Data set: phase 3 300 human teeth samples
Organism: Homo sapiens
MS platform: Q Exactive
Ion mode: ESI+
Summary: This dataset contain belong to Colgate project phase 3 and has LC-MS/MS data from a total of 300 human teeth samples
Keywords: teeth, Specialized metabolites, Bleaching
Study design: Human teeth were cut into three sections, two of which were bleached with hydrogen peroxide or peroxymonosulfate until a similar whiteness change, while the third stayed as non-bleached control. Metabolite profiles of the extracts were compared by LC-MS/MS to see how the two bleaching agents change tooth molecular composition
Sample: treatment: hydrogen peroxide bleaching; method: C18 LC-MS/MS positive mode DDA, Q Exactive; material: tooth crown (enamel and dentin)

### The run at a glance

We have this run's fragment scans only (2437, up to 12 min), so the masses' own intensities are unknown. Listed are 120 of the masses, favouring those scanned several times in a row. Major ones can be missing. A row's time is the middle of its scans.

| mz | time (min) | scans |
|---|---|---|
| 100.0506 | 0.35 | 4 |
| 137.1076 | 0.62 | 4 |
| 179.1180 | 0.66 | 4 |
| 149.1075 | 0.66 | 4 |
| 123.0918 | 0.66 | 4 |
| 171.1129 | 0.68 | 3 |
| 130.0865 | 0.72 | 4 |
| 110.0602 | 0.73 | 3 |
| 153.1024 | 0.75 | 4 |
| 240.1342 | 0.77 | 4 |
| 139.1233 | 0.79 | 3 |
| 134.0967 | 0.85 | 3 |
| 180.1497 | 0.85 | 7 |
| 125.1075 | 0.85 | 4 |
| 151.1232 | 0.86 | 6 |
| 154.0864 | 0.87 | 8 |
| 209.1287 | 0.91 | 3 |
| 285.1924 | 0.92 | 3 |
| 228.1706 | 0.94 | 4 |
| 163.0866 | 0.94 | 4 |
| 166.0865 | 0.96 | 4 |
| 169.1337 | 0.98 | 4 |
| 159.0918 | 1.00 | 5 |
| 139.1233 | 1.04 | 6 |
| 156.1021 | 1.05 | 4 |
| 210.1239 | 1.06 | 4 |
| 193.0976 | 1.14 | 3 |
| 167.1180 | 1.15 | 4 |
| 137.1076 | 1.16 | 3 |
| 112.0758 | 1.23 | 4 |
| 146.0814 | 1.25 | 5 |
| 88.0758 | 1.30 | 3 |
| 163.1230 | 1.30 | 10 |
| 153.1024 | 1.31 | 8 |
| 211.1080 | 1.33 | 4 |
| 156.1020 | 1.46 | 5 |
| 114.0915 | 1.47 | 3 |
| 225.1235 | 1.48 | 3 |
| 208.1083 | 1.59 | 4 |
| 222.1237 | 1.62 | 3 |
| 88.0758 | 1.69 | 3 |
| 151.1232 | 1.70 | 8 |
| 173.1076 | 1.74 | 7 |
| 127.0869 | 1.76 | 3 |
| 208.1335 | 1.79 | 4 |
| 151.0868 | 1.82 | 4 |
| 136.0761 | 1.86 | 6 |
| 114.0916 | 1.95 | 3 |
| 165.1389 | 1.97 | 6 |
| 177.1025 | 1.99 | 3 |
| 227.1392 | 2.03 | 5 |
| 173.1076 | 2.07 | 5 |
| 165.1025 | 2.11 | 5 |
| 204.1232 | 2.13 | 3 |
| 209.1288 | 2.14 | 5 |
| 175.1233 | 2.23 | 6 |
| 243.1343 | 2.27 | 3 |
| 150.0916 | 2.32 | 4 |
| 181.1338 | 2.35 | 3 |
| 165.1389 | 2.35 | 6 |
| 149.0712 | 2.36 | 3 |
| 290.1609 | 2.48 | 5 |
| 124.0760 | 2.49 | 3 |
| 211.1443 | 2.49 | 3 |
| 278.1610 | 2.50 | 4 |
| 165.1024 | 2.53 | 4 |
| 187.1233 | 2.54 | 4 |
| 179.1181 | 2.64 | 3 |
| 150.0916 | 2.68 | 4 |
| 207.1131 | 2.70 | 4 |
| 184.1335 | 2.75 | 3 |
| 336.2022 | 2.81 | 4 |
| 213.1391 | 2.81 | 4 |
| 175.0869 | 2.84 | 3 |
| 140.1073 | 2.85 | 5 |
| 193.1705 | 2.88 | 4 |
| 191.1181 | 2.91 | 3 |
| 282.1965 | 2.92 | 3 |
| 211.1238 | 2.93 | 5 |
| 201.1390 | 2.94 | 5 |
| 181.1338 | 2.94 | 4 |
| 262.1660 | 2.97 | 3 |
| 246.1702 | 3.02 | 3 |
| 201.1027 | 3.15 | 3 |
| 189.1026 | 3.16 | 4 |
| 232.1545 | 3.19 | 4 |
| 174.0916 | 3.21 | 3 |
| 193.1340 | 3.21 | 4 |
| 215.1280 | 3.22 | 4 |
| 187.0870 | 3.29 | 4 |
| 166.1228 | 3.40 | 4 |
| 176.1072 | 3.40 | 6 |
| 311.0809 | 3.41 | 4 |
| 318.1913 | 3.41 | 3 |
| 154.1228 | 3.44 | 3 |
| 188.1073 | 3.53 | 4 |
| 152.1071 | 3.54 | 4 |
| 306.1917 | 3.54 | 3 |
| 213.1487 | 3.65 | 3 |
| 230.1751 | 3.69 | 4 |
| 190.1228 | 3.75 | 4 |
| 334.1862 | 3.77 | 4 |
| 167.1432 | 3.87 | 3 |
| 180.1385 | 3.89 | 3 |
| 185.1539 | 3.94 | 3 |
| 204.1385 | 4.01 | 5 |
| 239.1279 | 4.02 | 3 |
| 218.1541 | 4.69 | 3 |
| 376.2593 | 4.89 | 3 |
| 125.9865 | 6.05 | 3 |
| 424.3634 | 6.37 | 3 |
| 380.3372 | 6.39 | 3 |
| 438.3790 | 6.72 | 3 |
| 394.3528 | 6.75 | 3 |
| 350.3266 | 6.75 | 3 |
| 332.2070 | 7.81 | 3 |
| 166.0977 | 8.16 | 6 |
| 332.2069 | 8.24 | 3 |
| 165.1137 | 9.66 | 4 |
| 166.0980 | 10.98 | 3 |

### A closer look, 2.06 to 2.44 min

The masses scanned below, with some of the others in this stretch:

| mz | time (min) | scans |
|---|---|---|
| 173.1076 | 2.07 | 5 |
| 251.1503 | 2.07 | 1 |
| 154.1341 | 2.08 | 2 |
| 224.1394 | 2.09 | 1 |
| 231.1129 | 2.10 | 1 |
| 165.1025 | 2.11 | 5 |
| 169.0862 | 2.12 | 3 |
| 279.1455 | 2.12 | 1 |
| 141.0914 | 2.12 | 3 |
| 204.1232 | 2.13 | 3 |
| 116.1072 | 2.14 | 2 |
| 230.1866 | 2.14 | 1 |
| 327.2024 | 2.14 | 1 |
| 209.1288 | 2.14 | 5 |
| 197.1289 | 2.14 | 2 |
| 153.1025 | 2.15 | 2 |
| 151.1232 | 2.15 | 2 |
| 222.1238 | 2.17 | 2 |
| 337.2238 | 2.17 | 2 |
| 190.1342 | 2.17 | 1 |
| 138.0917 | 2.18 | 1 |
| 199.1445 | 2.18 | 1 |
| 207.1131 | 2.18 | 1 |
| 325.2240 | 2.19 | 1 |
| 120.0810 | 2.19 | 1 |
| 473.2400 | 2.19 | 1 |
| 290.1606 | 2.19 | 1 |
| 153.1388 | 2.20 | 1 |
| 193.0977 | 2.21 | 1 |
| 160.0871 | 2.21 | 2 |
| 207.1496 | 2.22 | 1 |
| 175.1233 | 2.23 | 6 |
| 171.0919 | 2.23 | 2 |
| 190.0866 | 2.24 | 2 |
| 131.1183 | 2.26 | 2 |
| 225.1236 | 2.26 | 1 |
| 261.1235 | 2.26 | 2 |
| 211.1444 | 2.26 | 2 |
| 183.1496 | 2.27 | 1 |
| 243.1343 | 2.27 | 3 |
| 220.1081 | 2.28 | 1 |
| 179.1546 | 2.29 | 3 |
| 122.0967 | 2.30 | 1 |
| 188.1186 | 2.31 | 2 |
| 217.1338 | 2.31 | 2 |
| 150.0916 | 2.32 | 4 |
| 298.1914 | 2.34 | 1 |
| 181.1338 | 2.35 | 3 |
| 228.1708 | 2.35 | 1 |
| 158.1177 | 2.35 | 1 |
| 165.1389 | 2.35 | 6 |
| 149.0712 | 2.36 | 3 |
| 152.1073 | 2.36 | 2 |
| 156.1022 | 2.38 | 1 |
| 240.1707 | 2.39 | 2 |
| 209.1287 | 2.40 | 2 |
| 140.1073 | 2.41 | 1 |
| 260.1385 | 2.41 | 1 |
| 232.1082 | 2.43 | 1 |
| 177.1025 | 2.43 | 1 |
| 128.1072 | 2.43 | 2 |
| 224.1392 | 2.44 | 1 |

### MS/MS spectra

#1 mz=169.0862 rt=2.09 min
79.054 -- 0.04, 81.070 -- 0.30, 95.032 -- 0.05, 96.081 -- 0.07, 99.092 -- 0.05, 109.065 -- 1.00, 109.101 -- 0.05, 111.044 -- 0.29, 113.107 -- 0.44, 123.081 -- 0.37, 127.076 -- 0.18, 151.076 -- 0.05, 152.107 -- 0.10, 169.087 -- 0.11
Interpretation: Ion C9H13O3+, likely [M+H]+ of C9H12O3; structure open. (p = 0.92).
Peak assignments:
  169.087: precursor
  151.076: C9H11O2+
  127.076: C7H11O2+
  123.081: C8H11O+
  111.044: C6H7O2+
  109.065: C7H9O+
  81.070: C6H9+
  79.054: C6H7+
Ranked candidates for C9H12O3 [M+H]+:
  3-methyl-2-(3-oxobutyl)-2H-furan-5-one, CC(=O)CCC1OC(=O)C=C1C, p=0.22
  3,5-dimethyl-5-(2-oxopropyl)furan-2-one, CC(=O)CC1(C)C=C(C)C(=O)O1, p=0.10
  CC(=O)CCC1=C(C)COC1=O (in silico), p=0.05
  something else, p=0.63

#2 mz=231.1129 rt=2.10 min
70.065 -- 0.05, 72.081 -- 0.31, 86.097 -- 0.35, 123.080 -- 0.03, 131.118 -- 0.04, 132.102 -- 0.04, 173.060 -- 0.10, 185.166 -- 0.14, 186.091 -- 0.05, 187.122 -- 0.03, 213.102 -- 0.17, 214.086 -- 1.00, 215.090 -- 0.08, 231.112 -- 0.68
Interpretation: Composition C13H15N2O2+; not identified further. (p = 1.00).
Peak assignments:
  231.112: precursor
  214.086: C13H12NO2+
  213.102: C13H13N2O+
  173.060: C11H9O2+
  72.081: C4H10N+
  70.065: C4H8N+

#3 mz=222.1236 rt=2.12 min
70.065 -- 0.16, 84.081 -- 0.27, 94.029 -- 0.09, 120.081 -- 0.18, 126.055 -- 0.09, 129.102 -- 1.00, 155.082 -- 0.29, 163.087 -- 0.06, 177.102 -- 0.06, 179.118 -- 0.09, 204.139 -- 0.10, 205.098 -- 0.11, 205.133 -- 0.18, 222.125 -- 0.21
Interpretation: Composition C11H16N3O2+; not identified further. (p = 0.98).
Peak assignments:
  222.125: precursor
  205.098: C11H13N2O2+
  179.118: C10H15N2O+
  177.102: C10H13N2O+
  163.087: C9H11N2O+
  155.082: C7H11N2O2+
  129.102: C6H13N2O+
  126.055: C6H8NO2+
  120.081: C8H10N+
  94.029: C5H4NO+
  84.081: C5H10N+
  70.065: C4H8N+

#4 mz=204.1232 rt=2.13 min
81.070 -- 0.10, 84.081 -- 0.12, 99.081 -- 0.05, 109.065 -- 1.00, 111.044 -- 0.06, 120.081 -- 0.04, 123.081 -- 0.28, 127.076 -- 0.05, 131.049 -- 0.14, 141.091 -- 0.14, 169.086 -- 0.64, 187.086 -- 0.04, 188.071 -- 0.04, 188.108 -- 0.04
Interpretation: Ion C9H18NO4+, likely [M+NH4]+ of C9H14O4; structure open. (p = 0.96). Likely class: Lactones.
Peak assignments:
  169.086: C9H13O3+
  141.091: C8H13O2+
  127.076: C7H11O2+
  123.081: C8H11O+
  111.044: C6H7O2+
  109.065: C7H9O+
  99.081: C6H11O+
  81.070: C6H9+
Ranked candidates for C9H14O4 [M+NH4]+:
  3-(2,2-dimethyl-5-oxooxolan-3-yl)propanoic acid, CC1(C)OC(=O)CC1CCC(=O)O, p=0.06
  3-hydroxy-5,5-dimethyl-3-(2-oxopropyl)oxolan-2-one, CC(=O)CC1(O)CC(C)(C)OC1=O, p=0.04
  something else, p=0.90

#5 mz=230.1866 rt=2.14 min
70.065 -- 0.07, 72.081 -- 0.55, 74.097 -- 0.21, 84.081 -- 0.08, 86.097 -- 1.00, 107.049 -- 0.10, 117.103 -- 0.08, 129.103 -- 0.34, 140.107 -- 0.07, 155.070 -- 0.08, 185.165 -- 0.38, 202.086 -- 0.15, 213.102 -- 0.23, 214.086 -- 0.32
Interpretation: Ion C11H24N3O2+, likely [M+H]+ of C11H23N3O2; structure open. (p = 0.94). Likely class: Carboxylic acids and derivatives.
Peak assignments:
  185.165: C10H21N2O+
  140.107: C8H14NO+
  129.103: C6H13N2O+
  117.103: C5H13N2O+
  107.049: C7H7O+
  86.097: C5H12N+
  84.081: C5H10N+
  74.097: C4H12N+
  72.081: C4H10N+
  70.065: C4H8N+

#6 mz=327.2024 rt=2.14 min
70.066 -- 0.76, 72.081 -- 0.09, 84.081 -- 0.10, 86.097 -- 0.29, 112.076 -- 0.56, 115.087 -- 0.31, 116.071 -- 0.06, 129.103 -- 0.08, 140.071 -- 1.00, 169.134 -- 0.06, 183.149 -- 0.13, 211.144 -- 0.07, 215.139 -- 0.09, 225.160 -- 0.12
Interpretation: Ion C15H27N4O4+, likely [M+H]+ of C15H26N4O4; structure open. (p = 0.99). Likely class: Polypeptides.
Peak assignments:
  225.160: C12H21N2O2+
  215.139: C10H19N2O3+
  211.144: C11H19N2O2+
  183.149: C10H19N2O+
  169.134: C9H17N2O+
  140.071: C7H10NO2+
  129.103: C6H13N2O+
  116.071: C5H10NO2+
  115.087: C5H11N2O+
  112.076: C6H10NO+
  86.097: C5H12N+
  84.081: C5H10N+
  72.081: C4H10N+
  70.066: C4H8N+

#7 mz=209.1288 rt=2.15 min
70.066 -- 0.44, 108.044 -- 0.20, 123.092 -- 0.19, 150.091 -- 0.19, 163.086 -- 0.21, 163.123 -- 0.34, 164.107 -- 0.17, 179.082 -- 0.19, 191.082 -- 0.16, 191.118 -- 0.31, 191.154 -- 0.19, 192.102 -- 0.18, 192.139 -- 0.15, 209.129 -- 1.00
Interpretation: Composition C11H17N2O2+; not identified further. (p = 0.97).
Peak assignments:
  209.129: precursor
  192.102: C11H14NO2+
  191.118: C11H15N2O+
  179.082: C9H11N2O2+
  164.107: C10H14NO+
  163.123: C10H15N2+
  163.086: C9H11N2O+
  150.091: C9H12NO+
  123.092: C7H11N2+
  108.044: C6H6NO+
  70.066: C4H8N+

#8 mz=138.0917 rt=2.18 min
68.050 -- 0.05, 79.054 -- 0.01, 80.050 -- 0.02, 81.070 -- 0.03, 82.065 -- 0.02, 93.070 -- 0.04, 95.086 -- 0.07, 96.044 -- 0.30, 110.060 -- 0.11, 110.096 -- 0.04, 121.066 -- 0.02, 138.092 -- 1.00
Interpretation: Composition C8H12NO+; not identified further. (p = 0.96).
Peak assignments:
  138.092: precursor
  121.066: C8H9O+
  110.096: C7H12N+
  110.060: C6H8NO+
  96.044: C5H6NO+
  95.086: C7H11+
  93.070: C7H9+
  82.065: C5H8N+
  81.070: C6H9+
  80.050: C5H6N+
  79.054: C6H7+
  68.050: C4H6N+

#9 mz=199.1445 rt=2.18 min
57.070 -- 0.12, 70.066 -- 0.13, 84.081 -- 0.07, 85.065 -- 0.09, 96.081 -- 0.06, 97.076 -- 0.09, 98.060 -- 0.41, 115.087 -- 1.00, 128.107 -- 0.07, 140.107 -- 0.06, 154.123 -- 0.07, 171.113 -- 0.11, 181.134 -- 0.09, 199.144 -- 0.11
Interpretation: Composition C10H19N2O2+; not identified further. (p = 0.99).
Peak assignments:
  199.144: precursor
  181.134: C10H17N2O+
  171.113: C8H15N2O2+
  154.123: C9H16NO+
  140.107: C8H14NO+
  128.107: C7H14NO+
  115.087: C5H11N2O+
  98.060: C5H8NO+
  97.076: C5H9N2+
  96.081: C6H10N+
  85.065: C5H9O+
  84.081: C5H10N+
  70.066: C4H8N+
  57.070: C4H9+

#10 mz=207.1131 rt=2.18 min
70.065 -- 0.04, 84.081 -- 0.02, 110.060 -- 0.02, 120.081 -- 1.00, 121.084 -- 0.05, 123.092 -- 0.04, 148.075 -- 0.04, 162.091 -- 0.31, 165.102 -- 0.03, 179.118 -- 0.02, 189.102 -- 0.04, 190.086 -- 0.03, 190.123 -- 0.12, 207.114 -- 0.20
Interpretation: Composition C11H15N2O2+; not identified further. (p = 1.00).
Peak assignments:
  207.114: precursor
  162.091: C10H12NO+
  120.081: C8H10N+
Ranked candidates for C11H14N2O2 [M+H]+:
  2-acetamido-3-phenylpropanamide, CC(=O)NC(Cc1ccccc1)C(N)=O, p=0.11
  something else, p=0.89

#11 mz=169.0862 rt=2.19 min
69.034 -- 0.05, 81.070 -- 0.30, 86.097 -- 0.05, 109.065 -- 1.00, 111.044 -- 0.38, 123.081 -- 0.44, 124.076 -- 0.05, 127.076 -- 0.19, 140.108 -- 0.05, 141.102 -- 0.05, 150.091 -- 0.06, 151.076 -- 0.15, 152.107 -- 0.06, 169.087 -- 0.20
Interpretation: Composition C9H13O3+; not identified further. (p = 1.00).
Peak assignments:
  169.087: precursor
  151.076: C9H11O2+
  127.076: C7H11O2+
  123.081: C8H11O+
  111.044: C6H7O2+
  109.065: C7H9O+
  81.070: C6H9+
  69.034: C4H5O+

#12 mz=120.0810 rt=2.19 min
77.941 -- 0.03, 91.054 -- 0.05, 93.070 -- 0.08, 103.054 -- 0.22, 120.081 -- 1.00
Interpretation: Composition C8H10N+; not identified further. (p = 1.00).
Peak assignments:
  120.081: precursor
  103.054: C8H7+
  93.070: C7H9+
  91.054: C7H7+

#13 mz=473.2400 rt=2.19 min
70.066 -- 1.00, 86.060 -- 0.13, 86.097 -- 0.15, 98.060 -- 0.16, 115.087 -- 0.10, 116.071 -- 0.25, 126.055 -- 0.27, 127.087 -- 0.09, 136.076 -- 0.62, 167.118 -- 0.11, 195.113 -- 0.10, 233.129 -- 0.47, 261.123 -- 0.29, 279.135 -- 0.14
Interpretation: Ion C24H33N4O6+, likely [M+H]+ of C24H32N4O6; structure open. (p = 1.00). Likely class: Polypeptides.
Peak assignments:
  279.135: C14H19N2O4+
  261.123: C14H17N2O3+
  233.129: C13H17N2O2+
  195.113: C10H15N2O2+
  167.118: C9H15N2O+
  136.076: C8H10NO+
  127.087: C6H11N2O+
  126.055: C6H8NO2+
  116.071: C5H10NO2+
  115.087: C5H11N2O+
  98.060: C5H8NO+
  86.097: C5H12N+
  86.060: C4H8NO+
  70.066: C4H8N+
Ranked candidates for C24H32N4O6 [M+H]+:
  O=C(O)C1CCCN1C(=O)C(Cc1ccc(O)cc1)NC(=O)C1CCCN1C(=O)C1CCCN1 (in silico), p=0.13
  something else, p=0.87

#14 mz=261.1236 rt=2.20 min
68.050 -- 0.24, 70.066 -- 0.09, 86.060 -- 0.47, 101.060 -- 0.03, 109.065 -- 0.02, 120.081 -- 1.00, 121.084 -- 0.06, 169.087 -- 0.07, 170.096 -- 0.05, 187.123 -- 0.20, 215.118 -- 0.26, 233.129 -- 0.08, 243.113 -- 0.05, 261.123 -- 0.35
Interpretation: Composition C14H17N2O3+; not identified further. (p = 1.00). Likely class: Carboxylic acids and derivatives.
Peak assignments:
  261.123: precursor
  243.113: C14H15N2O2+
  233.129: C13H17N2O2+
  215.118: C13H15N2O+
  187.123: C12H15N2+
  170.096: C12H12N+
  169.087: C9H13O3+
  120.081: C8H10N+
  86.060: C4H8NO+
  70.066: C4H8N+
  68.050: C4H6N+

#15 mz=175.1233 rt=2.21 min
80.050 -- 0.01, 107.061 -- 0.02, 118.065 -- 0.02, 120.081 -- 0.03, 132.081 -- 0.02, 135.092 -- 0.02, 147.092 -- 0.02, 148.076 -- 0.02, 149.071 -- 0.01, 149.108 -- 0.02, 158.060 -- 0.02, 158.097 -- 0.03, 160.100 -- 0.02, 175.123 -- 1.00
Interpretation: Best ion formula, uncertain: C11H15N2+. (p = 0.69).
Peak assignments:
  175.123: precursor
  160.100: C10H12N2+•
  158.097: C11H12N+
  149.108: C9H13N2+
  147.092: C9H11N2+
  135.092: C8H11N2+
  132.081: C9H10N+
  120.081: C8H10N+
  118.065: C8H8N+
  107.061: C6H7N2+
  80.050: C5H6N+

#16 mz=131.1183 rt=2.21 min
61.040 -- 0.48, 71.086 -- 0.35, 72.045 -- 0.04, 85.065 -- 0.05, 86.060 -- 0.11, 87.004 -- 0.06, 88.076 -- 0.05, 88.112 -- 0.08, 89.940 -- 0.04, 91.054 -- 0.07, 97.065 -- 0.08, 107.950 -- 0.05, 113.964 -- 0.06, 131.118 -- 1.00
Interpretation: Ion C6H15N2O+, likely [M+H]+ of C6H14N2O; structure open. (p = 0.95).
Peak assignments:
  131.118: precursor
  88.112: C5H14N+
  88.076: C4H10NO+
  86.060: C4H8NO+
  85.065: C5H9O+
  72.045: C3H6NO+
  71.086: C5H11+

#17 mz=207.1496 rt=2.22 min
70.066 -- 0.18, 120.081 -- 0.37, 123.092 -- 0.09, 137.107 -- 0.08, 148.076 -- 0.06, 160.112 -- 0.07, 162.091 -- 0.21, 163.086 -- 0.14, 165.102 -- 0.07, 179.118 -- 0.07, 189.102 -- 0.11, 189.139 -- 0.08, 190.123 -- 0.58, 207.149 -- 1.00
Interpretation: Composition C12H19N2O+; not identified further. (p = 0.98).
Peak assignments:
  207.149: precursor
  190.123: C12H16NO+
  189.139: C12H17N2+
  179.118: C10H15N2O+
  165.102: C9H13N2O+
  163.086: C9H11N2O+
  162.091: C10H12NO+
  160.112: C11H14N+
  148.076: C9H10NO+
  137.107: C8H13N2+
  123.092: C7H11N2+
  120.081: C8H10N+
  70.066: C4H8N+

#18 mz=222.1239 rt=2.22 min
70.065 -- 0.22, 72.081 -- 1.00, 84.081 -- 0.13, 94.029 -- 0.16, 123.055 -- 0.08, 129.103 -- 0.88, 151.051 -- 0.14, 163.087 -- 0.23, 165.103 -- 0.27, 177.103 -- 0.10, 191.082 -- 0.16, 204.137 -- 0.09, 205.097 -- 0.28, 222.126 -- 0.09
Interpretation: Ion C11H16N3O2+, likely [M+H]+ of C11H15N3O2; structure open. (p = 0.79). Likely class: Carboxylic acids and derivatives.
Peak assignments:
  222.126: precursor
  205.097: C11H13N2O2+
  191.082: C10H11N2O2+
  177.103: C10H13N2O+
  165.103: C9H13N2O+
  163.087: C9H11N2O+
  151.051: C7H7N2O2+
  129.103: C6H13N2O+
  123.055: C6H7N2O+
  94.029: C5H4NO+
  84.081: C5H10N+
  72.081: C4H10N+
  70.065: C4H8N+

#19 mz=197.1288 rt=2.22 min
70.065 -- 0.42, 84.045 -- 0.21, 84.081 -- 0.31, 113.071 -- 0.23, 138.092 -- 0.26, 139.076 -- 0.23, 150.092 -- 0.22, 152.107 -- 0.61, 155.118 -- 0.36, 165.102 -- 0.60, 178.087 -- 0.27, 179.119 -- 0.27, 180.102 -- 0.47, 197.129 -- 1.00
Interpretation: Composition C10H17N2O2+; not identified further. (p = 0.97).
Peak assignments:
  197.129: precursor
  180.102: C10H14NO2+
  179.119: C10H15N2O+
  165.102: C9H13N2O+
  155.118: C8H15N2O+
  152.107: C9H14NO+
  150.092: C9H12NO+
  139.076: C8H11O2+
  138.092: C8H12NO+
  113.071: C5H9N2O+
  84.081: C5H10N+
  84.045: C4H6NO+
  70.065: C4H8N+

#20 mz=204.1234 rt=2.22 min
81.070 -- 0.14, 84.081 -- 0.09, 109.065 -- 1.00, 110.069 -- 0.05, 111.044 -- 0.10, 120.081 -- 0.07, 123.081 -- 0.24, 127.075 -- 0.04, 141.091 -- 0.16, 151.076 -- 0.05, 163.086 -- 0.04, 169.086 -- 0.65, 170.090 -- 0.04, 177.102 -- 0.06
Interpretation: Ion C9H18NO4+, likely [M+NH4]+ of C9H14O4; structure open. (p = 0.96). Likely class: Lactones.
Peak assignments:
  169.086: C9H13O3+
  151.076: C9H11O2+
  141.091: C8H13O2+
  123.081: C8H11O+
  111.044: C6H7O2+
  109.065: C7H9O+
  81.070: C6H9+
Ranked candidates for C9H14O4 [M+NH4]+:
  3-(2,2-dimethyl-5-oxooxolan-3-yl)propanoic acid, CC1(C)OC(=O)CC1CCC(=O)O, p=0.06
  3-hydroxy-5,5-dimethyl-3-(2-oxopropyl)oxolan-2-one, CC(=O)CC1(O)CC(C)(C)OC1=O, p=0.04
  something else, p=0.90

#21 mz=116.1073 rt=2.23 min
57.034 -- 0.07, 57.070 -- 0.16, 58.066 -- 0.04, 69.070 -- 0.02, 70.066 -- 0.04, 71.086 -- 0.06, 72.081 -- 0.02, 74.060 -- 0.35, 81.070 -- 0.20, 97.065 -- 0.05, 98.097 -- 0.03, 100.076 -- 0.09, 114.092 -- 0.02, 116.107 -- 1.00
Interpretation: Composition C6H14NO+; not identified further. (p = 1.00).
Peak assignments:
  116.107: precursor
  100.076: C5H10NO+
  98.097: C6H12N+
  81.070: C6H9+
  74.060: C3H8NO+
  72.081: C4H10N+
  71.086: C5H11+
  70.066: C4H8N+
  69.070: C5H9+
  58.066: C3H8N+
  57.070: C4H9+
  57.034: C3H5O+

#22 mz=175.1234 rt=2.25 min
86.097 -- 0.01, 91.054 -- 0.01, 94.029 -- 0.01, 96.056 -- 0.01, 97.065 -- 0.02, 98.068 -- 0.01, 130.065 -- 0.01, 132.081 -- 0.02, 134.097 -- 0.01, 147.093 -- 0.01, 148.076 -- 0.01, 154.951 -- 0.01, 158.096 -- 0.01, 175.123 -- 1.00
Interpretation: Composition C11H15N2+; not identified further. (p = 0.99).
Peak assignments:
  175.123: precursor
  158.096: C11H12N+
  147.093: C9H11N2+
  134.097: C9H12N+
  132.081: C9H10N+
  130.065: C9H8N+
  91.054: C7H7+
  86.097: C5H12N+

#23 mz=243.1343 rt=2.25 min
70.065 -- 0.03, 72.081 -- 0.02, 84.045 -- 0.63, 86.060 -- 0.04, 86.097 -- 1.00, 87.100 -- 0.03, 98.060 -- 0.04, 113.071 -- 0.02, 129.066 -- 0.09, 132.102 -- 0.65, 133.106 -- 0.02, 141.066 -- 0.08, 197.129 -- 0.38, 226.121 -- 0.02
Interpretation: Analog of Pyroglutamylvaline (CC(C)C(NC(=O)C1CCC(=O)N1)C(=O)O); mass difference +14.0157, +CH2. Ion C11H19N2O4+, neutral C11H18N2O4. Reads as one more CH2 (methylated form or homolog). The formula is firmer than the structure.
Peak assignments:
  197.129: C10H17N2O2+
  132.102: C6H14NO2+
  129.066: C5H9N2O2+
  98.060: C5H8NO+
  86.097: C5H12N+
  84.045: C4H6NO+
  72.081: C4H10N+
  70.065: C4H8N+

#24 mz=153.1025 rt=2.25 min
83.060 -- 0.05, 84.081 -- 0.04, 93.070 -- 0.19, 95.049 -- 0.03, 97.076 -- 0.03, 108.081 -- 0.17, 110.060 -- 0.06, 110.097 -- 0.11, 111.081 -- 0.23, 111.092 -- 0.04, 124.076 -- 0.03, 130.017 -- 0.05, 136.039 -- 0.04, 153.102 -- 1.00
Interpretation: Composition C8H13N2O+; not identified further. (p = 0.99).
Peak assignments:
  153.102: precursor
  124.076: C7H10NO+
  111.092: C6H11N2+
  111.081: C7H11O+
  110.097: C7H12N+
  110.060: C6H8NO+
  108.081: C7H10N+
  97.076: C5H9N2+
  95.049: C6H7O+
  93.070: C7H9+
  84.081: C5H10N+
  83.060: C4H7N2+

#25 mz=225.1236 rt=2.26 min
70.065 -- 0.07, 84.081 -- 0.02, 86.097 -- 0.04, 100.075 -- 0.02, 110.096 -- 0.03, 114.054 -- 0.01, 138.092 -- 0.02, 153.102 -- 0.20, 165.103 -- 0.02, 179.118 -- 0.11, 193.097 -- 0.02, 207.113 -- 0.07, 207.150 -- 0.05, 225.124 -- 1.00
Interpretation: Composition C11H17N2O3+; not identified further. (p = 0.99).
Peak assignments:
  225.124: precursor
  207.113: C11H15N2O2+
  193.097: C10H13N2O2+
  179.118: C10H15N2O+
  165.103: C9H13N2O+
  153.102: C8H13N2O+
  138.092: C8H12NO+
  110.096: C7H12N+
  100.075: C5H10NO+
  86.097: C5H12N+
  84.081: C5H10N+
  70.065: C4H8N+

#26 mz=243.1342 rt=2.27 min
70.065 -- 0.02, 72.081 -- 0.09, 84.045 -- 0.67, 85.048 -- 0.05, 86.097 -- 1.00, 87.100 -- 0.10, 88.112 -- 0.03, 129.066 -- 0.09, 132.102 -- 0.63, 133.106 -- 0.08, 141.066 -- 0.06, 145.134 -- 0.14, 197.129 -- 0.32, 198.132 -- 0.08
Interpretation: Level 3: related to the [M+H]+ ion of Pyroglutamylvaline, CC(C)C(NC(=O)C1CCC(=O)N1)C(=O)O, with +CH2 (+14.0157 Da). Formula C11H18N2O4, [M+H]+. Reads as one more CH2 (methylated form or homolog). The formula is firmer than the structure.
Peak assignments:
  197.129: C10H17N2O2+
  132.102: C6H14NO2+
  129.066: C5H9N2O2+
  86.097: C5H12N+
  84.045: C4H6NO+
  72.081: C4H10N+
  70.065: C4H8N+

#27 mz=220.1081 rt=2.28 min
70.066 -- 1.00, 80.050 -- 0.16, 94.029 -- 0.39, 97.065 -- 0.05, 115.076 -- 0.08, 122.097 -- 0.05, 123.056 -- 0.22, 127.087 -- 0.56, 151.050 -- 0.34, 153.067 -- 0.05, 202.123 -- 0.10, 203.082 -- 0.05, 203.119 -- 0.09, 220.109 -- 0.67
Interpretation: Ion C11H14N3O2+, likely [M+H]+ of C11H13N3O2; structure open. (p = 0.86). Likely class: Carboxylic acids and derivatives.
Peak assignments:
  220.109: precursor
  203.082: C11H11N2O2+
  153.067: C7H9N2O2+
  151.050: C7H7N2O2+
  127.087: C6H11N2O+
  123.056: C6H7N2O+
  122.097: C8H12N+
  115.076: C6H11O2+
  97.065: C6H9O+
  94.029: C5H4NO+
  80.050: C5H6N+
  70.066: C4H8N+
Ranked candidates for C11H13N3O2 [M+H]+:
  O=C(c1ccc[nH]1)N1CC(=O)N(C2CC2)C1 (in silico), p=0.13
  something else, p=0.87

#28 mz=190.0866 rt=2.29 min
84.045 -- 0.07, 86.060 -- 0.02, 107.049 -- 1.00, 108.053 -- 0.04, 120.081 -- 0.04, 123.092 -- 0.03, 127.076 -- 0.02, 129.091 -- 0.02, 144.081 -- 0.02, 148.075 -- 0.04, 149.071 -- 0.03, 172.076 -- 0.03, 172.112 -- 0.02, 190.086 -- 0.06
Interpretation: Best ion formula, uncertain: C11H12NO2+. (p = 0.80).
Peak assignments:
  190.086: precursor
  148.075: C9H10NO+
  107.049: C7H7O+
  84.045: C4H6NO+

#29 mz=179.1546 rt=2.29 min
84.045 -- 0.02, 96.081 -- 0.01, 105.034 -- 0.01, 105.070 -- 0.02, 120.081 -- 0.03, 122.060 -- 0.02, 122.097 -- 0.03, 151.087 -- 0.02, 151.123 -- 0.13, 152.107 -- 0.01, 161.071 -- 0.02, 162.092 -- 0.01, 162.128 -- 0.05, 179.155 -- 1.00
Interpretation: Composition C11H19N2+; not identified further. (p = 0.98).
Peak assignments:
  179.155: precursor
  162.128: C11H16N+
  151.123: C9H15N2+
  122.097: C8H12N+
  120.081: C8H10N+
  105.070: C8H9+
  96.081: C6H10N+

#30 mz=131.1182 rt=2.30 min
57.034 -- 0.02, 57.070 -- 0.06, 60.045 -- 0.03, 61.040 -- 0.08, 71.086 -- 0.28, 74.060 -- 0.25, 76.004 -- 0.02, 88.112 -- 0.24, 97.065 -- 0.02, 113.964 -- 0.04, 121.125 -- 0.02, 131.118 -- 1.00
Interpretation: Ion C6H15N2O+, likely [M+H]+ of C6H14N2O; structure open. (p = 0.97). Likely class: Organic carbonic acids and derivatives.
Peak assignments:
  131.118: precursor
  88.112: C5H14N+
  74.060: C3H8NO+
  71.086: C5H11+
  60.045: C2H6NO+
  57.070: C4H9+
  57.034: C3H5O+
Ranked candidates for C6H14N2O [M+H]+:
  pentylurea, CCCCCNC(N)=O, p=0.21
  3-methylbutylurea, CC(C)CCNC(N)=O, p=0.04
  something else, p=0.75

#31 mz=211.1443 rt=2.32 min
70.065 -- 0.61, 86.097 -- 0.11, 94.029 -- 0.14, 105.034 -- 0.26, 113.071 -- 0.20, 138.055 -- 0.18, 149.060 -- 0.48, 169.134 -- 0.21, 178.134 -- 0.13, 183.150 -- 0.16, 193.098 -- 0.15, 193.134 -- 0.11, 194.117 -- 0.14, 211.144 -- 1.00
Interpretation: Ion C11H19N2O2+, likely [M+H]+ of C11H18N2O2; structure open. (p = 0.84).
Peak assignments:
  211.144: precursor
  194.117: C11H16NO2+
  193.134: C11H17N2O+
  183.150: C10H19N2O+
  169.134: C9H17N2O+
  138.055: C7H8NO2+
  113.071: C5H9N2O+
  105.034: C7H5O+
  94.029: C5H4NO+
  86.097: C5H12N+
  70.065: C4H8N+
Ranked candidates for C11H18N2O2 [M+H]+:
  Cyclo(proline-leucine), CC(C)CC1NC(=O)C2CCCN2C1=O, p=0.16
  something else, p=0.84

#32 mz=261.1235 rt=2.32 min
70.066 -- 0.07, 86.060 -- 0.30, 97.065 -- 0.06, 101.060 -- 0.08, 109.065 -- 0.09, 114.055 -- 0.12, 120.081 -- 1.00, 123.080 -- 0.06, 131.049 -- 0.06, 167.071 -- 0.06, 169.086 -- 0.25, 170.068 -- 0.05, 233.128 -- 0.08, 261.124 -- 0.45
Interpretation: Composition C14H17N2O3+; not identified further. (p = 1.00). Likely class: Carboxylic acids and derivatives.
Peak assignments:
  261.124: precursor
  233.128: C13H17N2O2+
  169.086: C9H13O3+
  167.071: C9H11O3+
  131.049: C9H7O+
  123.080: C8H11O+
  120.081: C8H10N+
  114.055: C5H8NO2+
  109.065: C7H9O+
  101.060: C5H9O2+
  97.065: C6H9O+
  86.060: C4H8NO+
  70.066: C4H8N+

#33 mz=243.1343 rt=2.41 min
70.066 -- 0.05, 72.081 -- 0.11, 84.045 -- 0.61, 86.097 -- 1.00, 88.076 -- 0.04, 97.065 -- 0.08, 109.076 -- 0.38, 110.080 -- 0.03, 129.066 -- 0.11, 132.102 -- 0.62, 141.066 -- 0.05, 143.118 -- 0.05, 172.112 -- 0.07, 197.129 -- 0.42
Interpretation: Composition C11H19N2O4+; not identified further. (p = 1.00). Likely class: Carboxylic acids and derivatives.
Peak assignments:
  197.129: C10H17N2O2+
  143.118: C7H15N2O+
  141.066: C6H9N2O2+
  132.102: C6H14NO2+
  129.066: C5H9N2O2+
  109.076: C6H9N2+
  97.065: C6H9O+
  88.076: C4H10NO+
  86.097: C5H12N+
  84.045: C4H6NO+
  72.081: C4H10N+
  70.066: C4H8N+

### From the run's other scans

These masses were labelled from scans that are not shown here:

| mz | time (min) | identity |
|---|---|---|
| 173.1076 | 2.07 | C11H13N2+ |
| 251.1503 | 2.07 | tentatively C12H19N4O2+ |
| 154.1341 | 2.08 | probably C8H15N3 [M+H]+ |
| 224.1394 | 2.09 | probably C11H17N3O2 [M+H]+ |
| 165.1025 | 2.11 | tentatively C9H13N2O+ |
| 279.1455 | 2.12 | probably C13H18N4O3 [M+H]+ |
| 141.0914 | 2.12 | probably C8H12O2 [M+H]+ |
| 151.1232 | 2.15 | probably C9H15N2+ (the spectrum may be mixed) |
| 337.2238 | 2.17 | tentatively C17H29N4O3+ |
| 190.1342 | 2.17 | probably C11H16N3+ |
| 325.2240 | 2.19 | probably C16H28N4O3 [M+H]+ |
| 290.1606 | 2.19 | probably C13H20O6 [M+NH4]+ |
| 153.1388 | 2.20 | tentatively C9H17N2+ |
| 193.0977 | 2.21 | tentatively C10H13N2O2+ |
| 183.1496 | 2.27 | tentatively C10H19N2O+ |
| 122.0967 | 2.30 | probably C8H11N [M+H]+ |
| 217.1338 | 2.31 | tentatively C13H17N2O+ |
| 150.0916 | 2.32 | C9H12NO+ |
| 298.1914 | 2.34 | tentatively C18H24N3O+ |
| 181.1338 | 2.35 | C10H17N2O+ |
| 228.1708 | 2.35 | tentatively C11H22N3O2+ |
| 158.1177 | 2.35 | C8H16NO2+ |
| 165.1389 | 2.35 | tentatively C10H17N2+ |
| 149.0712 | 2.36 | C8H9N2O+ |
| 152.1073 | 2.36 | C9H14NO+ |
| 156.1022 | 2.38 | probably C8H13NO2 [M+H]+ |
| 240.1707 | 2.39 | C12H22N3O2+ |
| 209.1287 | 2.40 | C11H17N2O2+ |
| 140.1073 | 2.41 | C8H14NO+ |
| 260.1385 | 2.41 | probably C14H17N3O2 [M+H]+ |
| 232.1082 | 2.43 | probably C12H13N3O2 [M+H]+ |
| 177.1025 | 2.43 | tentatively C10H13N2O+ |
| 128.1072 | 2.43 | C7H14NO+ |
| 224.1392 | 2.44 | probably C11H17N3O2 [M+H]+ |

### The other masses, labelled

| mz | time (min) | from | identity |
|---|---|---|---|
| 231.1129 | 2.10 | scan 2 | C13H15N2O2+ |
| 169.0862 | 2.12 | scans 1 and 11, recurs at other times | probably C9H12O3 [M+H]+ (perhaps background, or a peak's tail) |
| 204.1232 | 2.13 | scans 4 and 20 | probably C9H14O4 [M+NH4]+ |
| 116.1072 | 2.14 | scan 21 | C6H14NO+ |
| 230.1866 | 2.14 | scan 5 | probably C11H23N3O2 [M+H]+ |
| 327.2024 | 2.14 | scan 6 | probably C15H26N4O4 [M+H]+ |
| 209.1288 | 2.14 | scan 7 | C11H17N2O2+ |
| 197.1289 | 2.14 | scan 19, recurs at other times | C10H17N2O2+ (perhaps background, or a peak's tail) |
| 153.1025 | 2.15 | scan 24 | C8H13N2O+ |
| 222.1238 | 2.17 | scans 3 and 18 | probably C11H15N3O2 [M+H]+ |
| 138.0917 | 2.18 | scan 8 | C8H12NO+ |
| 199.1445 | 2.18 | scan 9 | C10H19N2O2+ |
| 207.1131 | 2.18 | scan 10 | C11H15N2O2+ |
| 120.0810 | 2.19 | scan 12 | C8H10N+ |
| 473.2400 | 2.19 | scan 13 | probably C24H32N4O6 [M+H]+ |
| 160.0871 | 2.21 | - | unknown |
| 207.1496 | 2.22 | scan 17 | C12H19N2O+ |
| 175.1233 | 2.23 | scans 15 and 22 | tentatively C11H15N2+ |
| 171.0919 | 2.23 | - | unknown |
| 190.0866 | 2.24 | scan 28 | tentatively C11H12NO2+ |
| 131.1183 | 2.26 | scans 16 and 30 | probably C6H14N2O [M+H]+ |
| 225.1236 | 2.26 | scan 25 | C11H17N2O3+ |
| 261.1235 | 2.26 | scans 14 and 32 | C14H17N2O3+ |
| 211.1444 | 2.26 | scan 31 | probably C11H18N2O2 [M+H]+ |
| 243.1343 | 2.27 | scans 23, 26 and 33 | probably C11H18N2O4 [M+H]+ |
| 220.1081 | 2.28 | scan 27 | probably C11H13N3O2 [M+H]+ |
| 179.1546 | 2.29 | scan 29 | C11H19N2+ |
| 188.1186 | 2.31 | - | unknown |